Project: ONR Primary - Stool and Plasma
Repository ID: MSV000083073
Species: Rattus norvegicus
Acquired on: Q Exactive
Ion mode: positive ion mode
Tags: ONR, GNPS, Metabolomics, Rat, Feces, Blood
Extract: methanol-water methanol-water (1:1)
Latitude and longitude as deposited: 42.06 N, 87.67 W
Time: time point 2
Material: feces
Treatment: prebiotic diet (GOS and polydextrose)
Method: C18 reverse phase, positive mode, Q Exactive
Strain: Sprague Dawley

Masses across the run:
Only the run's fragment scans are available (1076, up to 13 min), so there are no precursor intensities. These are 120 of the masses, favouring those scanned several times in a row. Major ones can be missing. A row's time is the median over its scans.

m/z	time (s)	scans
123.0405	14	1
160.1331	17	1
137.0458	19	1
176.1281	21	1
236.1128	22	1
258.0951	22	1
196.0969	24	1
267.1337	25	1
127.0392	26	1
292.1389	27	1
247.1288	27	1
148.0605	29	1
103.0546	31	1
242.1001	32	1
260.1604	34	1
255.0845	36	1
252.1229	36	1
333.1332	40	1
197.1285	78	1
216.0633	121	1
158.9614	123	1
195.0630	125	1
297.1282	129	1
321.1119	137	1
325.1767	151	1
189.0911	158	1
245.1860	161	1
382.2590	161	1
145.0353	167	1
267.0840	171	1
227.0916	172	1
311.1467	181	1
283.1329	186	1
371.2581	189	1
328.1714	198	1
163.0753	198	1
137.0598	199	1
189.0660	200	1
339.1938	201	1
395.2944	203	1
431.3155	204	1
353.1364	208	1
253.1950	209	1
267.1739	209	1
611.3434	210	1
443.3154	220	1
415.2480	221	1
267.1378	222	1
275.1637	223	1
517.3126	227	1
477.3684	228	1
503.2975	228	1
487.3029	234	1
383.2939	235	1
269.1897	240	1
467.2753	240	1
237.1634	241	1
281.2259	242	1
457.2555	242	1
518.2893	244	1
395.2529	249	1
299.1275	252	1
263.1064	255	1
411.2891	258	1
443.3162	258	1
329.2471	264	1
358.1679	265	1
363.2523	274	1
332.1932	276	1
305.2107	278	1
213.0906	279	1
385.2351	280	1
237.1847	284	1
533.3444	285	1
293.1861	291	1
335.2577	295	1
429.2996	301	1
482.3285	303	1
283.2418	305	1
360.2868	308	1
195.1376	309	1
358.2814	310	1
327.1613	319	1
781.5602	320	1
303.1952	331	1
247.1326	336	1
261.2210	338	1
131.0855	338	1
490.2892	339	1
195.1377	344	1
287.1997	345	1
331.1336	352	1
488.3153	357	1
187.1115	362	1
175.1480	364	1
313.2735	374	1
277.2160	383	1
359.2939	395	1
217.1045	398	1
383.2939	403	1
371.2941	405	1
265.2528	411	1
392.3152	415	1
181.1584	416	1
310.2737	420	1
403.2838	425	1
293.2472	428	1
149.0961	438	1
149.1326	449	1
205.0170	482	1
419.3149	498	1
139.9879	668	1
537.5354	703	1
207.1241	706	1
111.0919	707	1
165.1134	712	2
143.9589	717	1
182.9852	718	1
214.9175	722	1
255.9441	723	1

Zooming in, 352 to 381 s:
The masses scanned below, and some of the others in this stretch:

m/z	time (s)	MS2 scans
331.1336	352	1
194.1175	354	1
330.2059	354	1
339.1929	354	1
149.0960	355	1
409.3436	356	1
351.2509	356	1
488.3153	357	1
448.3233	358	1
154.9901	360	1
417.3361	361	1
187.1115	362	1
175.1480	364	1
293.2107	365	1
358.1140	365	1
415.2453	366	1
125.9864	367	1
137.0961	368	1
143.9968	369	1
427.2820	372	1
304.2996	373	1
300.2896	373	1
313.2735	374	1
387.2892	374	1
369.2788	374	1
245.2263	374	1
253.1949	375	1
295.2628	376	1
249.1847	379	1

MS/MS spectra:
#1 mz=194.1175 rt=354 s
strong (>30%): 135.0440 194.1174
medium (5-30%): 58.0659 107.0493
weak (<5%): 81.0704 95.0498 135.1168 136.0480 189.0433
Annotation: Precursor loses C3H9N to 135.0440. Peaks explained: 135.0440 C8H7O2+, 107.0493 C7H7O+, 58.0659 C3H8N+. Tentatively (4-carboxyphenyl)methyl-trimethylazanium, C[N+](C)(C)Cc1ccc(C(=O)O)cc1 (C11H16NO2, [M]+).
Ranked candidates for C11H16NO2 [M]+: (4-carboxyphenyl)methyl-trimethylazanium, C[N+](C)(C)Cc1ccc(C(=O)O)cc1: 0.57; (3-carboxyphenyl)methyl-trimethylazanium, C[N+](C)(C)Cc1cccc(C(=O)O)c1: 0.06; something else: 0.37

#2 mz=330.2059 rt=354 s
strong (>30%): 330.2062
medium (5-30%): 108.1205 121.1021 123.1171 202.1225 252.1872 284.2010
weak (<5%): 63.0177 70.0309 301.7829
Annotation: Precursor loses CH2O2 to 284.2010. Assigned product ions: 284.2010 C19H26NO+, 202.1225 C13H16NO+, 121.1021 C9H13+. Ion C20H28NO3+, likely [M+H]+ of C20H27NO3; structure open.

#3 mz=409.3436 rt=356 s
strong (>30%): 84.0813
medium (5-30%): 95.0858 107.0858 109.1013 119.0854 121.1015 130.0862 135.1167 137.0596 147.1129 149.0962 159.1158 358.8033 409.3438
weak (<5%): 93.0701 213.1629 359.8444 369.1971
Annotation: Peaks explained: 149.0962 C10H13O+, 130.0862 C6H12NO2+, 84.0813 C5H10N+. A weak lead: FA 18:2 amide of lysine, C24H44N2O3, [M+H]+.

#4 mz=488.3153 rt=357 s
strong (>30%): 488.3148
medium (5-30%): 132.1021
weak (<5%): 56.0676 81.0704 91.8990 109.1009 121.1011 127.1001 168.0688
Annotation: Ion C27H47NNaO3S+, likely [M+Na]+ of C27H47NO3S; structure open. Another ion of the same compound would help confirm this.

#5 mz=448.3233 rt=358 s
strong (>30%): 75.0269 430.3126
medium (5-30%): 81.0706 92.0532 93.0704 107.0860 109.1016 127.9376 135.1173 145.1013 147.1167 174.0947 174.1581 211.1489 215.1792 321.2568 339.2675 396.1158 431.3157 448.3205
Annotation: Precursor loses H2O to 430.3126. Assigned product ions: 92.0532 C3H10NS+, 75.0269 C3H7S+. Ion formula probably C27H46NO2S+.

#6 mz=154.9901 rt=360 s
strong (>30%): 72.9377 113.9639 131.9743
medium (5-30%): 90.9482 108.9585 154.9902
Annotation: Likely inorganic or metal-containing ion.

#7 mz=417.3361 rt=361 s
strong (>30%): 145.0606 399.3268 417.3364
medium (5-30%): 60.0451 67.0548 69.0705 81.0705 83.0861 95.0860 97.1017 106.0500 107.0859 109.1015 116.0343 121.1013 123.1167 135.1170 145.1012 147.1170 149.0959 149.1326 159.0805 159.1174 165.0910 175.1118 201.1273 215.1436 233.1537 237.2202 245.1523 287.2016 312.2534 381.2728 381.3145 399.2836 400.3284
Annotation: Precursor loses H2O to 399.3268. Assigned product ions: 399.3268 C27H43O2+, 95.0860 C7H11+. Ion C27H45O3+, likely [M+H]+ of C27H44O3; structure open.
Ranked candidates for C27H44O3 [M+H]+: 3beta,26-dihydroxycholest-5-en-7-one, CC(CO)CCCC(C)C1CCC2C3C(=O)C=C4CC(O)CCC4(C)C3CCC12C: 0.14; 7-keto-25-hydroxycholesterol, CC(CCCC(C)(C)O)C1CCC2C3C(=O)C=C4CC(O)CCC4(C)C3CCC12C: 0.04; CC(CCC(C)(C)O)C1CCC2C3C(=O)C=C4CC(C)(O)CCC4(C)C3CCC12C: 0.03; something else: 0.79

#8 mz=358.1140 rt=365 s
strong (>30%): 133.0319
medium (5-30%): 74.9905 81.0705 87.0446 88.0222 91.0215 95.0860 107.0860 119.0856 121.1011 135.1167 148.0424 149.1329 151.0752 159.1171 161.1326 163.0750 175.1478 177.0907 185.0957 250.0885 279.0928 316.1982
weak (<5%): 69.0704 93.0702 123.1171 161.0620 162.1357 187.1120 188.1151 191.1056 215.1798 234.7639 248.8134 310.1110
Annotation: Assigned product ions: 133.0319 C5H9O2S+, 87.0446 C4H7O2+. Ion formula probably C16H24NO4S2+.

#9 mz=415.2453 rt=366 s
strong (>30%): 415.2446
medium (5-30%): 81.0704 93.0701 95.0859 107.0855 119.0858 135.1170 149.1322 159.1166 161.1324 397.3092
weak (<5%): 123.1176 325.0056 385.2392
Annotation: Ion formula probably C23H36NaO5+. A better scan would help confirm this.

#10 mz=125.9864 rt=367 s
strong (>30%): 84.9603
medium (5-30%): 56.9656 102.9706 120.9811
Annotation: Reads as calcium adduct ion (CaC3H4NO2+).

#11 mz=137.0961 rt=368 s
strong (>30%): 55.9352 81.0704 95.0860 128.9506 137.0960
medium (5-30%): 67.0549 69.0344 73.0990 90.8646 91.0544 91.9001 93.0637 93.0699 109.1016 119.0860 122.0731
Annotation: Precursor loses H2O to 119.0860, CO to 109.1016, C2H2O to 95.0860, C2H6O to 91.0544. Fragments: 109.1016 C8H13+, 95.0860 C7H11+, 81.0704 C6H9+, 67.0549 C5H7+. Ion formula C9H13O+; adduct and structure open.

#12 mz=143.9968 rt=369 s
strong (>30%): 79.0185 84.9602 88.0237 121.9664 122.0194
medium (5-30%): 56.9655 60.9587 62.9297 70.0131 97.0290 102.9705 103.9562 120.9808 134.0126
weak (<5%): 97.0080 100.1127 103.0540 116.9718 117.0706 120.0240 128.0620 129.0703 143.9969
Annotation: Small ions: 97.0290 C5H5O2+, 79.0185 C5H3O+. No formula scored well. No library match.

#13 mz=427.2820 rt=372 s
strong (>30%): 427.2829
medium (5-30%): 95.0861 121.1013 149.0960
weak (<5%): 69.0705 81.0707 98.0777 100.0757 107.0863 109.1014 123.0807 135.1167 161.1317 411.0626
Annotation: Ion C25H40NaO4+, likely [M+Na]+ of C25H40O4; structure open. A better scan would help confirm this.

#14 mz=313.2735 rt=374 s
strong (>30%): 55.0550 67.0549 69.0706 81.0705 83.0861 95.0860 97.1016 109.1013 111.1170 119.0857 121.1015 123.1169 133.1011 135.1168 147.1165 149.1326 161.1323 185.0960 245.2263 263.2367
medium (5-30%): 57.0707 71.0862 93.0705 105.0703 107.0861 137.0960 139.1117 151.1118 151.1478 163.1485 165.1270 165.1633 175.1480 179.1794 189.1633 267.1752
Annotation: Assigned product ions: 245.2263 C18H29+, 81.0705 C6H9+. Likely the lipid FA 18:1;O methyl ester (C19H36O3, [M+H]+).

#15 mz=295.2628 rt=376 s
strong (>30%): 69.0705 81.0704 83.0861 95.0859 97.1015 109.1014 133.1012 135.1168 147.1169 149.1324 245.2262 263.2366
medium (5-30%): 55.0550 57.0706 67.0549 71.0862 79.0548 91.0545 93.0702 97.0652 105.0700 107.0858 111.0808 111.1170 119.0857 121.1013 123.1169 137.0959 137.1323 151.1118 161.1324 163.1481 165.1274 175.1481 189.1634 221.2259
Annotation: Elutes with scan 14, and together they fit one molecule, C19H36O3, as [M+H]+ there and [M+H-H2O]+ here. Precursor loses CH4O to 263.2366. Peaks explained: 263.2366 C18H31O+, 245.2262 C18H29+, 95.0859 C7H11+, 81.0704 C6H9+. A weak lead: FA 18:1;O methyl ester, C19H36O3, [M+H-H2O]+.

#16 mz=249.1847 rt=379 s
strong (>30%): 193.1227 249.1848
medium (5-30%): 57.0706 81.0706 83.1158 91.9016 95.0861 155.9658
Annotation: Precursor loses C4H8 to 193.1227. Fragments: 193.1227 C12H17O2+, 95.0861 C7H11+, 81.0706 C6H9+, 57.0706 C4H9+. Tentatively 3',5'-Bis(tert-butyl)-4'-hydroxyacetophenone, CC(=O)c1cc(C(C)(C)C)c(O)c(C(C)(C)C)c1 (C16H24O2, [M+H]+).
Ranked candidates for C16H24O2 [M+H]+: 3',5'-Bis(tert-butyl)-4'-hydroxyacetophenone, CC(=O)c1cc(C(C)(C)C)c(O)c(C(C)(C)C)c1: 0.55; something else: 0.45

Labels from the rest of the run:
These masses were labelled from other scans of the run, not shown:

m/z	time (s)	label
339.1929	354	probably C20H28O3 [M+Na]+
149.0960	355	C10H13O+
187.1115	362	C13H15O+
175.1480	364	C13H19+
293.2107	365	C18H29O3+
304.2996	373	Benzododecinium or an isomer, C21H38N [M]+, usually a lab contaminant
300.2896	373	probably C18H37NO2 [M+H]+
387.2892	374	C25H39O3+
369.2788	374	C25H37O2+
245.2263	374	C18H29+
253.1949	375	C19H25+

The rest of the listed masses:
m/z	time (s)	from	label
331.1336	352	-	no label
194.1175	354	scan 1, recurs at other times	tentatively (4-carboxyphenyl)methyl-trimethylazanium, C11H16NO2 [M]+, usually a lab contaminant (perhaps background, or a peak's tail)
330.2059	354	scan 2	probably C20H27NO3 [M+H]+
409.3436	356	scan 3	tentatively FA 18:2 amide of lysine, C24H44N2O3 [M+H]+
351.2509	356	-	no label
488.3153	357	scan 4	probably C27H47NO3S [M+Na]+
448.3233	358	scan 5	tentatively C27H46NO2S+
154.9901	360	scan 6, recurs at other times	probably an inorganic or metal-containing ion (perhaps background, or a peak's tail)
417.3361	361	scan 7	probably C27H44O3 [M+H]+
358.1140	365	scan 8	tentatively C16H24NO4S2+
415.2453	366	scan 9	tentatively C23H36NaO5+
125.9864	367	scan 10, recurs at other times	probably a calcium adduct ion (perhaps background, or a peak's tail)
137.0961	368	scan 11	C9H13O+
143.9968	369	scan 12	no label
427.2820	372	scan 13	probably C25H40O4 [M+Na]+
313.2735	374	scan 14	likely FA 18:1;O methyl ester, C19H36O3 [M+H]+
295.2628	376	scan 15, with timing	probably [M+H-H2O]+ of the molecule that gives 313.2735 (likely FA 18:1;O methyl ester)
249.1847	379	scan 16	tentatively 3',5'-Bis(tert-butyl)-4'-hydroxyacetophenone, C16H24O2 [M+H]+, usually a lab contaminant

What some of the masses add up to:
- At 374 s, 2 masses probably come from one molecule, likely FA 18:1;O methyl ester (C19H36O3): 313.2735 [M+H]+ and 295.2628 [M+H-H2O]+.